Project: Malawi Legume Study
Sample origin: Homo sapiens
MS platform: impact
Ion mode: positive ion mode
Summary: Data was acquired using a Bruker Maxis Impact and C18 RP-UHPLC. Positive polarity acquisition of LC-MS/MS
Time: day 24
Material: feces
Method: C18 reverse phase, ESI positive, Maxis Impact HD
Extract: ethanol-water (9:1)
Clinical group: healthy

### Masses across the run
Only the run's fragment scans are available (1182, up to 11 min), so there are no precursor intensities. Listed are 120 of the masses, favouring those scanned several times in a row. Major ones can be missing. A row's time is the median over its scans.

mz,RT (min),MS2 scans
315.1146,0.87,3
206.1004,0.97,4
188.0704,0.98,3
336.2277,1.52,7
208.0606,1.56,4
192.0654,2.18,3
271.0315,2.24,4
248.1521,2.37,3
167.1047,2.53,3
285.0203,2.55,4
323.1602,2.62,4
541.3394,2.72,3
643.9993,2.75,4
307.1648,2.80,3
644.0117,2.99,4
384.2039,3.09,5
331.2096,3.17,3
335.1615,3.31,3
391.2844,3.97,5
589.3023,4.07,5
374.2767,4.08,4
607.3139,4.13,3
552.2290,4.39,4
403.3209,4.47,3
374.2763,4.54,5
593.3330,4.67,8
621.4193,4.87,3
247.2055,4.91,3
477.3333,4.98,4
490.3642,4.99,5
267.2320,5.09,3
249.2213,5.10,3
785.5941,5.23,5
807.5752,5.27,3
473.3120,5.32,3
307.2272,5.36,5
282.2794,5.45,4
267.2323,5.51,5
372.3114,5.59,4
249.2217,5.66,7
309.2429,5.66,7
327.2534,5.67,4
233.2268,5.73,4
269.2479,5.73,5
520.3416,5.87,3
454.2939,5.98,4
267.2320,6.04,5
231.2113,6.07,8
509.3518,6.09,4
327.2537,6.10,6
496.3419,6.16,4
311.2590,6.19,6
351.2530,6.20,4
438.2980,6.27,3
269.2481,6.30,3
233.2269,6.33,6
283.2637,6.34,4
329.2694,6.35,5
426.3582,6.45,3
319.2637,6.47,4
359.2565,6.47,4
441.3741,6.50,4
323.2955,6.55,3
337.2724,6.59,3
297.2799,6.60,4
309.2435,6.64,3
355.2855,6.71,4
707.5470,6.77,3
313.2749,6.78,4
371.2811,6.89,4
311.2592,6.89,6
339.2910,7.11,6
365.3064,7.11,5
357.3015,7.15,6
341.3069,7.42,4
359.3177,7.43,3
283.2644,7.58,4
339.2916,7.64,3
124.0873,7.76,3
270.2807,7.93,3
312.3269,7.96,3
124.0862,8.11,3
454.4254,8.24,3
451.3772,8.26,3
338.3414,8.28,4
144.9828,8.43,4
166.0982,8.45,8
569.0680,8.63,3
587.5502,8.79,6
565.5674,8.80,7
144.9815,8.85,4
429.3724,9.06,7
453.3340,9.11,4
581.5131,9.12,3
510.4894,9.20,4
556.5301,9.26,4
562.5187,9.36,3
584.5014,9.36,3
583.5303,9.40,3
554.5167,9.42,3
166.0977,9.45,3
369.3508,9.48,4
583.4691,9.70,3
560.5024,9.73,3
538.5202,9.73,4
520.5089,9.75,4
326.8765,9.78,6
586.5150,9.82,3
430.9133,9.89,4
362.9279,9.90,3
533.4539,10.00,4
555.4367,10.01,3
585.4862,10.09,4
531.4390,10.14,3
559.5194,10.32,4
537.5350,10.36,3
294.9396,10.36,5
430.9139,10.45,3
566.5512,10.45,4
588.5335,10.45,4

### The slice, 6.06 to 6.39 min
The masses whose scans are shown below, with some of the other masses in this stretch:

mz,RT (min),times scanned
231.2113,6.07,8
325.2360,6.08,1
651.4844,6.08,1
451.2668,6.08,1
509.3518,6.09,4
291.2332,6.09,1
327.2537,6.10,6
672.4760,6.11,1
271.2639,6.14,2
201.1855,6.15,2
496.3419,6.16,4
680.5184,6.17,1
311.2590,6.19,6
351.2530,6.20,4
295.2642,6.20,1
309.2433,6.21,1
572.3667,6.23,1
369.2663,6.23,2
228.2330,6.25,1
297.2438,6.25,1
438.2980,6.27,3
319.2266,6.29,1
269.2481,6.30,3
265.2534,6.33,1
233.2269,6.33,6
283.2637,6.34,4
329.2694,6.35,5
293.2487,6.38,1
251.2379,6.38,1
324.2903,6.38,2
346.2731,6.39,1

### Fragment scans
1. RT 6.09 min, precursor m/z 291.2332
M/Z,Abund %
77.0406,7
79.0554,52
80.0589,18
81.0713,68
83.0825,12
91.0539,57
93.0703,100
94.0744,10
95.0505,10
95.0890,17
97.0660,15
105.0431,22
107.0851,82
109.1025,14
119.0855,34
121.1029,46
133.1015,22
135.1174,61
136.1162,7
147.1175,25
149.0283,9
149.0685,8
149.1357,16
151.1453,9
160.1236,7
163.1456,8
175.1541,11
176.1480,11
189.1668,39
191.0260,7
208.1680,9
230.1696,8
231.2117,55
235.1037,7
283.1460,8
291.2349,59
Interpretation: Composition C19H31O2+; not identified further. Confidence 1.00.
Peak formulas, by exact mass: 79.0554 C6H7+ | 81.0713 C6H9+ | 91.0539 C7H7+ | 93.0703 C7H9+ | 95.0505 C6H7O+ | 97.0660 C6H9O+ | 107.0851 C8H11+ | 109.1025 C8H13+ | 119.0855 C9H11+ | 133.1015 C10H13+ | 135.1174 C10H15+ | 147.1175 C11H15+ | 231.2117 C17H27+ (C2H4O2 lost) | 291.2349 C19H31O2+ precursor

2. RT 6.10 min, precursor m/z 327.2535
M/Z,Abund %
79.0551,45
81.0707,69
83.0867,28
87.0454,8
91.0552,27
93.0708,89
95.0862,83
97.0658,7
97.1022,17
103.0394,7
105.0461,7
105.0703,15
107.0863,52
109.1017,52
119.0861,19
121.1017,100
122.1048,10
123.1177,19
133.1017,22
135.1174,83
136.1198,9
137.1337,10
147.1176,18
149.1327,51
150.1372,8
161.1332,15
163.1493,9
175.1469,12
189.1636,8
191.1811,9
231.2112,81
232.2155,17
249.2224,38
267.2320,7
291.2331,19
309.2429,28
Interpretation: Ion C19H35O4+, likely [M+H]+ of C19H34O4; structure open. Confidence 0.82. Class: Fatty Acyls.
Peak formulas, by exact mass: 79.0551 C6H7+ | 81.0707 C6H9+ | 83.0867 C6H11+ | 87.0454 C4H7O2+ | 91.0552 C7H7+ | 93.0708 C7H9+ | 95.0862 C7H11+ | 97.0658 C6H9O+ | 97.1022 C7H13+ | 103.0394 C4H7O3+ | 105.0703 C8H9+ | 107.0863 C8H11+ | 109.1017 C8H13+ | 119.0861 C9H11+ | 121.1017 C9H13+ | 123.1177 C9H15+ | 133.1017 C10H13+ | 135.1174 C10H15+ | 137.1337 C10H17+ | 147.1176 C11H15+ | 149.1327 C11H17+ | 161.1332 C12H17+ | 163.1493 C12H19+ | 191.1811 C14H23+ | 231.2112 C17H27+ | 249.2224 C17H29O+ (C2H6O3 lost) | 267.2320 C17H31O2+ (C2H4O2 lost) | 291.2331 C19H31O2+ (2 H2O lost) | 309.2429 C19H33O3+ (H2O lost)

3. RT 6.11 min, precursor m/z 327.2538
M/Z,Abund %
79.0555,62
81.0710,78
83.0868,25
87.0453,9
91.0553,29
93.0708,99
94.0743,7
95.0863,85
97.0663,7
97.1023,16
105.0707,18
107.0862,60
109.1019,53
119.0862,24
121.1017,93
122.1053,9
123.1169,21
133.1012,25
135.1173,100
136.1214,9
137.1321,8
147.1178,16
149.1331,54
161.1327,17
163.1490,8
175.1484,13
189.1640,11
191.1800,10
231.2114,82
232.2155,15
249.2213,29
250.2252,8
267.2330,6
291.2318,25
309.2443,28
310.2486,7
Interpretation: Ion C19H35O4+, likely [M+H]+ of C19H34O4; structure open. Confidence 0.82. Class: Fatty Acyls.
Peak formulas, by exact mass: 79.0555 C6H7+ | 81.0710 C6H9+ | 83.0868 C6H11+ | 87.0453 C4H7O2+ | 91.0553 C7H7+ | 93.0708 C7H9+ | 95.0863 C7H11+ | 97.0663 C6H9O+ | 97.1023 C7H13+ | 105.0707 C8H9+ | 107.0862 C8H11+ | 109.1019 C8H13+ | 119.0862 C9H11+ | 121.1017 C9H13+ | 123.1169 C9H15+ | 133.1012 C10H13+ | 135.1173 C10H15+ | 137.1321 C10H17+ | 147.1178 C11H15+ | 149.1331 C11H17+ | 161.1327 C12H17+ | 163.1490 C12H19+ | 175.1484 C13H19+ | 191.1800 C14H23+ | 231.2114 C17H27+ | 249.2213 C17H29O+ (C2H6O3 lost) | 267.2330 C17H31O2+ (C2H4O2 lost) | 291.2318 C19H31O2+ (2 H2O lost) | 309.2443 C19H33O3+ (H2O lost)

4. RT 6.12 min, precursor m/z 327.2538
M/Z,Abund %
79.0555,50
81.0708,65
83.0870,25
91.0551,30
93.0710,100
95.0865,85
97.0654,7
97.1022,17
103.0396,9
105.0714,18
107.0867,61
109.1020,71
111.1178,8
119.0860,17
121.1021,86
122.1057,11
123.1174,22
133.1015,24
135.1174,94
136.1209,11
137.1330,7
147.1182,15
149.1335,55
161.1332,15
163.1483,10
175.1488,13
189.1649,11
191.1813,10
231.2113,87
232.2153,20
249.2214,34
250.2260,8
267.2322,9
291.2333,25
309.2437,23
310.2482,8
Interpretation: Ion C19H35O4+, likely [M+H]+ of C19H34O4; structure open. Confidence 0.81.
Peak formulas, by exact mass: 79.0555 C6H7+ | 81.0708 C6H9+ | 83.0870 C6H11+ | 91.0551 C7H7+ | 93.0710 C7H9+ | 95.0865 C7H11+ | 97.0654 C6H9O+ | 97.1022 C7H13+ | 103.0396 C4H7O3+ | 105.0714 C8H9+ | 107.0867 C8H11+ | 109.1020 C8H13+ | 111.1178 C8H15+ | 119.0860 C9H11+ | 121.1021 C9H13+ | 123.1174 C9H15+ | 133.1015 C10H13+ | 135.1174 C10H15+ | 137.1330 C10H17+ | 147.1182 C11H15+ | 149.1335 C11H17+ | 161.1332 C12H17+ | 163.1483 C12H19+ | 175.1488 C13H19+ | 191.1813 C14H23+ | 231.2113 C17H27+ | 249.2214 C17H29O+ (C2H6O3 lost) | 267.2322 C17H31O2+ (C2H4O2 lost) | 291.2333 C19H31O2+ (2 H2O lost) | 309.2437 C19H33O3+ (H2O lost)

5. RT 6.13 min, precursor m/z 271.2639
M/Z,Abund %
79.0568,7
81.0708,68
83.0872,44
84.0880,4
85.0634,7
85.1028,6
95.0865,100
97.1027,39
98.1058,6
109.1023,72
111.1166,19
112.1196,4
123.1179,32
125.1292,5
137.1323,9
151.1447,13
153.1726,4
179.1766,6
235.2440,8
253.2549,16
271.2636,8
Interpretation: Composition C17H35O2+; not identified further. Confidence 1.00.
Peak formulas, by exact mass: 81.0708 C6H9+ | 95.0865 C7H11+ | 97.1027 C7H13+ | 109.1023 C8H13+ | 111.1166 C8H15+ | 123.1179 C9H15+ | 137.1323 C10H17+ | 235.2440 C17H31+ (2 H2O lost) | 253.2549 C17H33O+ (H2O lost) | 271.2636 C17H35O2+ precursor

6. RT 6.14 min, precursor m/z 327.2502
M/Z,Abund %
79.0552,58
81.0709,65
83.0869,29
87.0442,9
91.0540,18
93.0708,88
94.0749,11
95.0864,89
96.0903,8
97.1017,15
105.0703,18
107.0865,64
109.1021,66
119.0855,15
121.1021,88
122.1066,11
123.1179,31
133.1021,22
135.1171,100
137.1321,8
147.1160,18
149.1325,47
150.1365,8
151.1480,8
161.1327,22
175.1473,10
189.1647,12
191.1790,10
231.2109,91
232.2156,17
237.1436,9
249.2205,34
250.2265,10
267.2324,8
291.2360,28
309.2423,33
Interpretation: Ion C19H35O4+, likely [M+H]+ of C19H34O4; structure open. Confidence 0.81.
Peak formulas, by exact mass: 79.0552 C6H7+ | 81.0709 C6H9+ | 83.0869 C6H11+ | 87.0442 C4H7O2+ | 91.0540 C7H7+ | 93.0708 C7H9+ | 95.0864 C7H11+ | 97.1017 C7H13+ | 105.0703 C8H9+ | 107.0865 C8H11+ | 109.1021 C8H13+ | 119.0855 C9H11+ | 121.1021 C9H13+ | 123.1179 C9H15+ | 133.1021 C10H13+ | 135.1171 C10H15+ | 137.1321 C10H17+ | 149.1325 C11H17+ | 151.1480 C11H19+ | 161.1327 C12H17+ | 191.1790 C14H23+ | 231.2109 C17H27+ | 249.2205 C17H29O+ (C2H6O3 lost) | 267.2324 C17H31O2+ (C2H4O2 lost) | 309.2423 C19H33O3+ (H2O lost)

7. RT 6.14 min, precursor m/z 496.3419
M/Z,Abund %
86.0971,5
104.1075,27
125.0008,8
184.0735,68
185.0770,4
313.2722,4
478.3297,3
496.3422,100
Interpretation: LPC 16:0, C24H50NO7P, [M+H]+; lysophosphatidylcholine by its class-specific fragments.
Peak formulas, by exact mass: 86.0971 C5H12N+ | 104.1075 C5H14NO+ | 125.0008 C2H6O4P+ | 184.0735 C5H15NO4P+ | 478.3297 C24H49NO6P+ (H2O lost) | 496.3422 C24H51NO7P+ precursor

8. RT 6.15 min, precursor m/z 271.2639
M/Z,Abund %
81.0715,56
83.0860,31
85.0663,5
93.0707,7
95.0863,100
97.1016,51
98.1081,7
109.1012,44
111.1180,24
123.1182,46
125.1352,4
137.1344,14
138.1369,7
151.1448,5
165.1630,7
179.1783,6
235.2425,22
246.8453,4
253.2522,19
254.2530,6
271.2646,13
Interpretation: Composition C17H35O2+; not identified further. Confidence 1.00.
Peak formulas, by exact mass: 83.0860 C6H11+ | 85.0663 C5H9O+ | 93.0707 C7H9+ | 95.0863 C7H11+ | 97.1016 C7H13+ | 109.1012 C8H13+ | 111.1180 C8H15+ | 123.1182 C9H15+ | 235.2425 C17H31+ (2 H2O lost) | 253.2522 C17H33O+ (H2O lost) | 271.2646 C17H35O2+ precursor

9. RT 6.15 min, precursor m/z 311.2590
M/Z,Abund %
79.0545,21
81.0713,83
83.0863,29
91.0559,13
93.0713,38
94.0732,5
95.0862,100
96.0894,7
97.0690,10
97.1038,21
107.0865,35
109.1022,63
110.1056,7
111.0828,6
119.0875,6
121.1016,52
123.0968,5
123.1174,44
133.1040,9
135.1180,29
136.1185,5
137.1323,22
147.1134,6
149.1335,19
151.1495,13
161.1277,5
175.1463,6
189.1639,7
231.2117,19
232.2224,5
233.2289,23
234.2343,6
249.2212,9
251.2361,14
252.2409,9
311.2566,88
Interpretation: Composition C19H35O3+; not identified further. Confidence 1.00.
Peak formulas, by exact mass: 79.0545 C6H7+ | 81.0713 C6H9+ | 83.0863 C6H11+ | 93.0713 C7H9+ | 95.0862 C7H11+ | 107.0865 C8H11+ | 109.1022 C8H13+ | 121.1016 C9H13+ | 123.1174 C9H15+ | 135.1180 C10H15+ | 137.1323 C10H17+ | 149.1335 C11H17+ | 151.1495 C11H19+ | 231.2117 C17H27+ | 233.2289 C17H29+ (C2H6O3 lost) | 249.2212 C17H29O+ (C2H6O2 lost) | 251.2361 C17H31O+ (C2H4O2 lost) | 311.2566 C19H35O3+ precursor

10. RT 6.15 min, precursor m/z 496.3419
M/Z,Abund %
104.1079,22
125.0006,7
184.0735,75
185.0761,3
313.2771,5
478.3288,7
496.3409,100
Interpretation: Fragments are those of a lysophosphatidylcholine. Mass fits LPC 16:0, C24H50NO7P, as [M+H]+.
Peak formulas, by exact mass: 104.1079 C5H14NO+ | 125.0006 C2H6O4P+ | 184.0735 C5H15NO4P+ | 478.3288 C24H49NO6P+ (H2O lost) | 496.3409 C24H51NO7P+ precursor

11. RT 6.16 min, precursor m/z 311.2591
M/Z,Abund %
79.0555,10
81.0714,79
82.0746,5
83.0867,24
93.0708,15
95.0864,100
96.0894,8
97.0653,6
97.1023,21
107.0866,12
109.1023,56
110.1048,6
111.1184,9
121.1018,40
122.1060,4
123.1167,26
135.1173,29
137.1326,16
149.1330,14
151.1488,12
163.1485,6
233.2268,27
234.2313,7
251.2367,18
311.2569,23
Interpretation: Composition C19H35O3+; not identified further. Confidence 1.00.
Peak formulas, by exact mass: 79.0555 C6H7+ | 81.0714 C6H9+ | 83.0867 C6H11+ | 93.0708 C7H9+ | 95.0864 C7H11+ | 97.0653 C6H9O+ | 97.1023 C7H13+ | 107.0866 C8H11+ | 109.1023 C8H13+ | 111.1184 C8H15+ | 121.1018 C9H13+ | 123.1167 C9H15+ | 135.1173 C10H15+ | 137.1326 C10H17+ | 149.1330 C11H17+ | 151.1488 C11H19+ | 163.1485 C12H19+ | 233.2268 C17H29+ (C2H6O3 lost) | 251.2367 C17H31O+ (C2H4O2 lost) | 311.2569 C19H35O3+ precursor

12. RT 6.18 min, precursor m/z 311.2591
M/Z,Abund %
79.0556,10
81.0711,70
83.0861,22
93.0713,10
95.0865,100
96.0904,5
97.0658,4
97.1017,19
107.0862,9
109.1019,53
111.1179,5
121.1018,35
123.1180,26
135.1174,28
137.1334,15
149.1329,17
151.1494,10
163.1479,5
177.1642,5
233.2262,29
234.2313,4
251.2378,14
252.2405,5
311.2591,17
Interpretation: Composition C19H35O3+; not identified further. Confidence 1.00.
Peak formulas, by exact mass: 79.0556 C6H7+ | 81.0711 C6H9+ | 83.0861 C6H11+ | 93.0713 C7H9+ | 95.0865 C7H11+ | 97.0658 C6H9O+ | 97.1017 C7H13+ | 107.0862 C8H11+ | 109.1019 C8H13+ | 111.1179 C8H15+ | 121.1018 C9H13+ | 123.1180 C9H15+ | 135.1174 C10H15+ | 137.1334 C10H17+ | 149.1329 C11H17+ | 151.1494 C11H19+ | 163.1479 C12H19+ | 177.1642 C13H21+ | 233.2262 C17H29+ (C2H6O3 lost) | 251.2378 C17H31O+ (C2H4O2 lost) | 311.2591 C19H35O3+ precursor

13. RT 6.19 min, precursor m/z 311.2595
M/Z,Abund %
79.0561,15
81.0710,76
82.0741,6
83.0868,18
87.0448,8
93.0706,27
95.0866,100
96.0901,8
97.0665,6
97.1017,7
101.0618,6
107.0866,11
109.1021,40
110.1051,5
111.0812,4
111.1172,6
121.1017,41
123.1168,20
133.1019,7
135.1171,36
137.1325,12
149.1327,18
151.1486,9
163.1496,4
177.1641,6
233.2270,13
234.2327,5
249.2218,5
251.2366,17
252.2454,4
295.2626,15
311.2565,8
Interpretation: Composition C19H35O3+; not identified further. Confidence 1.00.
Peak formulas, by exact mass: 81.0710 C6H9+ | 83.0868 C6H11+ | 87.0448 C4H7O2+ | 93.0706 C7H9+ | 95.0866 C7H11+ | 97.1017 C7H13+ | 107.0866 C8H11+ | 109.1021 C8H13+ | 111.0812 C7H11O+ | 111.1172 C8H15+ | 121.1017 C9H13+ | 123.1168 C9H15+ | 133.1019 C10H13+ | 135.1171 C10H15+ | 137.1325 C10H17+ | 149.1327 C11H17+ | 151.1486 C11H19+ | 163.1496 C12H19+ | 177.1641 C13H21+ | 233.2270 C17H29+ (C2H6O3 lost) | 249.2218 C17H29O+ (C2H6O2 lost) | 251.2366 C17H31O+ (C2H4O2 lost) | 311.2565 C19H35O3+ precursor

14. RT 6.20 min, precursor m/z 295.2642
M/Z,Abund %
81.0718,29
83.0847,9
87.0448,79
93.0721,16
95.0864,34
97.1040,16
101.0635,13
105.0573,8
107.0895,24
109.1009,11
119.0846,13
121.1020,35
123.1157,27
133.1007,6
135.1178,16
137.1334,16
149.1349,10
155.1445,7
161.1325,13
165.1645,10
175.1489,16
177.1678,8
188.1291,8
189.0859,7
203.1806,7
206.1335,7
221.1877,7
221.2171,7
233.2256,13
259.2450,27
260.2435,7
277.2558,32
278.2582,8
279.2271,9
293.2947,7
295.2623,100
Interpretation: Composition C19H35O2+; not identified further. Confidence 0.99.
Peak formulas, by exact mass: 83.0847 C6H11+ | 87.0448 C4H7O2+ | 95.0864 C7H11+ | 109.1009 C8H13+ | 121.1020 C9H13+ | 133.1007 C10H13+ | 135.1178 C10H15+ | 137.1334 C10H17+ | 155.1445 C10H19O+ | 161.1325 C12H17+ | 165.1645 C12H21+ | 233.2256 C17H29+ (C2H6O2 lost) | 259.2450 C19H31+ (2 H2O lost) | 277.2558 C19H33O+ (H2O lost) | 295.2623 C19H35O2+ precursor

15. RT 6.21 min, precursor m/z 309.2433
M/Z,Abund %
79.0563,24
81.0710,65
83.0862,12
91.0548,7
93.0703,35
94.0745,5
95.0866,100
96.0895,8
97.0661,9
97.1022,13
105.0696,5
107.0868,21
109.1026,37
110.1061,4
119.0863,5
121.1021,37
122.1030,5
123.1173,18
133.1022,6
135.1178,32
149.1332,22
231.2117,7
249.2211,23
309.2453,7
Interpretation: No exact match. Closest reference: Avocadene 1-acetate, C=CCCCCCCCCCCCC(O)CC(O)COC(C)=O ([M+H-H2O]+ 311.2581), shifted by -2.0157 (-H2). Ion formula C19H33O3+. Treat the relationship as a lead only.
Peak formulas, by exact mass: 81.0710 C6H9+ | 83.0862 C6H11+ | 91.0548 C7H7+ | 93.0703 C7H9+ | 95.0866 C7H11+ | 97.0661 C6H9O+ | 97.1022 C7H13+ | 105.0696 C8H9+ | 107.0868 C8H11+ | 109.1026 C8H13+ | 119.0863 C9H11+ | 121.1021 C9H13+ | 123.1173 C9H15+ | 133.1022 C10H13+ | 135.1178 C10H15+ | 149.1332 C11H17+ | 231.2117 C17H27+ (C2H6O3 lost) | 249.2211 C17H29O+ (C2H4O2 lost) | 309.2453 C19H33O3+ precursor

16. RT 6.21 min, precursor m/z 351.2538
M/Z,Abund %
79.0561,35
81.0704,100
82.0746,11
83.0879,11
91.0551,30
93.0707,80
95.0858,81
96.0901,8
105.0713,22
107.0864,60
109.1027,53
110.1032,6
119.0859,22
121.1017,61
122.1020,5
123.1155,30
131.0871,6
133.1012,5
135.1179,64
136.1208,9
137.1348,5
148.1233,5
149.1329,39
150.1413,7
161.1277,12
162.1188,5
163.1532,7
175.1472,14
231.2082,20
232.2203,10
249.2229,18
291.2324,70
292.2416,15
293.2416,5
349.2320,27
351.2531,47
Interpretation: Composition C21H35O4+; not identified further. Confidence 0.97.
Peak formulas, by exact mass: 81.0704 C6H9+ | 91.0551 C7H7+ | 93.0707 C7H9+ | 95.0858 C7H11+ | 105.0713 C8H9+ | 107.0864 C8H11+ | 109.1027 C8H13+ | 119.0859 C9H11+ | 121.1017 C9H13+ | 131.0871 C10H11+ | 133.1012 C10H13+ | 135.1179 C10H15+ | 149.1329 C11H17+ | 249.2229 C17H29O+ | 291.2324 C19H31O2+ (C2H4O2 lost) | 292.2416 C19H32O2+• | 351.2531 C21H35O4+ precursor

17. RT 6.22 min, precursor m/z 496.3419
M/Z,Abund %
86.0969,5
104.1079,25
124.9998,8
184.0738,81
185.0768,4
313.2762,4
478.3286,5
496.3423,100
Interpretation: LPC 16:0, C24H50NO7P, [M+H]+; lysophosphatidylcholine by its class-specific fragments.
Peak formulas, by exact mass: 86.0969 C5H12N+ | 104.1079 C5H14NO+ | 124.9998 C2H6O4P+ | 184.0738 C5H15NO4P+ | 313.2762 C19H37O3+ | 478.3286 C24H49NO6P+ (H2O lost) | 496.3423 C24H51NO7P+ precursor

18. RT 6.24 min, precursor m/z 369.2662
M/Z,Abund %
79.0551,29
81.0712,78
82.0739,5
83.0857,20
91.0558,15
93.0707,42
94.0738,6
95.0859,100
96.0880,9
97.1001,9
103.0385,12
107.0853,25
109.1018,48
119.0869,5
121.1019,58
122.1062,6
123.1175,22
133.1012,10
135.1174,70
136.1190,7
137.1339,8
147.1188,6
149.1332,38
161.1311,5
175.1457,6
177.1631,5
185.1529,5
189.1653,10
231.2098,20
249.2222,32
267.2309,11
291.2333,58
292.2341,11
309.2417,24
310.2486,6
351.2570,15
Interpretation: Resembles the [M+H-H2O]+ spectrum of Avocadene 2-acetate (C=CCCCCCCCCCCCC(O)CC(CO)OC(C)=O, m/z 311.2581); the precursor differs by +C2H2O2. That gives C21H37O5+. Treat the relationship as a lead only.
Peak formulas, by exact mass: 79.0551 C6H7+ | 81.0712 C6H9+ | 83.0857 C6H11+ | 91.0558 C7H7+ | 93.0707 C7H9+ | 95.0859 C7H11+ | 107.0853 C8H11+ | 109.1018 C8H13+ | 119.0869 C9H11+ | 121.1019 C9H13+ | 123.1175 C9H15+ | 135.1174 C10H15+ | 137.1339 C10H17+ | 149.1332 C11H17+ | 177.1631 C13H21+ | 291.2333 C19H31O2+ (C2H6O3 lost) | 309.2417 C19H33O3+ (C2H4O2 lost)

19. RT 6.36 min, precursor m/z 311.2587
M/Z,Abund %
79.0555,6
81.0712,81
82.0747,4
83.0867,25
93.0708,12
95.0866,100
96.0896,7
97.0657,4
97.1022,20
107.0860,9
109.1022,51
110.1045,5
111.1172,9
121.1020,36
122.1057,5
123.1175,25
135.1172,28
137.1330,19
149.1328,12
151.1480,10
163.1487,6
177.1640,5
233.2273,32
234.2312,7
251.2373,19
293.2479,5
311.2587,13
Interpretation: Composition C19H35O3+; not identified further. Confidence 1.00. Class: Fatty Acyls.
Peak formulas, by exact mass: 79.0555 C6H7+ | 81.0712 C6H9+ | 83.0867 C6H11+ | 93.0708 C7H9+ | 95.0866 C7H11+ | 97.0657 C6H9O+ | 97.1022 C7H13+ | 107.0860 C8H11+ | 109.1022 C8H13+ | 111.1172 C8H15+ | 121.1020 C9H13+ | 123.1175 C9H15+ | 135.1172 C10H15+ | 137.1330 C10H17+ | 149.1328 C11H17+ | 151.1480 C11H19+ | 163.1487 C12H19+ | 177.1640 C13H21+ | 233.2273 C17H29+ (C2H6O3 lost) | 251.2373 C17H31O+ (C2H4O2 lost) | 293.2479 C19H33O2+ (H2O lost) | 311.2587 C19H35O3+ precursor

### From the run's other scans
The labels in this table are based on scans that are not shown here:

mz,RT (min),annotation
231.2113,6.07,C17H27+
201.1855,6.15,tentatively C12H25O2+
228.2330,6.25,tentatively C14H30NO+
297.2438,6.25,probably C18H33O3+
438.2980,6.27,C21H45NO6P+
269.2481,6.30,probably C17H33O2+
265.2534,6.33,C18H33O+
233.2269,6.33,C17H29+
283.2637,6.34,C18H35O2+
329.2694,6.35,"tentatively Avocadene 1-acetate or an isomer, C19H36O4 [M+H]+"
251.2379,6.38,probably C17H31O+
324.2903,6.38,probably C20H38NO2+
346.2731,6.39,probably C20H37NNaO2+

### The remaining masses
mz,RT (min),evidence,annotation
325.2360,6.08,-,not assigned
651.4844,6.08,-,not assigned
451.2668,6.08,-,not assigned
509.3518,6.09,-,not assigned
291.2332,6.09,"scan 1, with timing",probably [M+H-2H2O]+ of the molecule that gives 327.2537 (C19H34O4)
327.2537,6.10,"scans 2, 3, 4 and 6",probably C19H34O4 [M+H]+
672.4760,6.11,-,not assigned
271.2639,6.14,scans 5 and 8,C17H35O2+
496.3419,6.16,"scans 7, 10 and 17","LPC 16:0, C24H50NO7P [M+H]+"
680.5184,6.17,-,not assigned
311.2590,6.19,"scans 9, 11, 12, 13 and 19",C19H35O3+
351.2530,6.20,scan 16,C21H35O4+
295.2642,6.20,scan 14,C19H35O2+
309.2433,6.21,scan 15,C19H33O3+
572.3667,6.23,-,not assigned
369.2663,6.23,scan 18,C21H37O5+
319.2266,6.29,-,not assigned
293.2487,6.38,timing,probably [M+H-2H2O]+ of the molecule that gives 329.2694 (tentatively Avocadene 1-acetate or an isomer)

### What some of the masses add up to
- At 6.10 min, 2 masses probably come from one molecule, C19H34O4: 327.2537 [M+H]+ and 291.2332 [M+H-2H2O]+.
- At 6.35 min, 2 masses probably come from one molecule, tentatively Avocadene 1-acetate or an isomer (C19H36O4): 329.2694 [M+H]+ and 293.2487 [M+H-2H2O]+.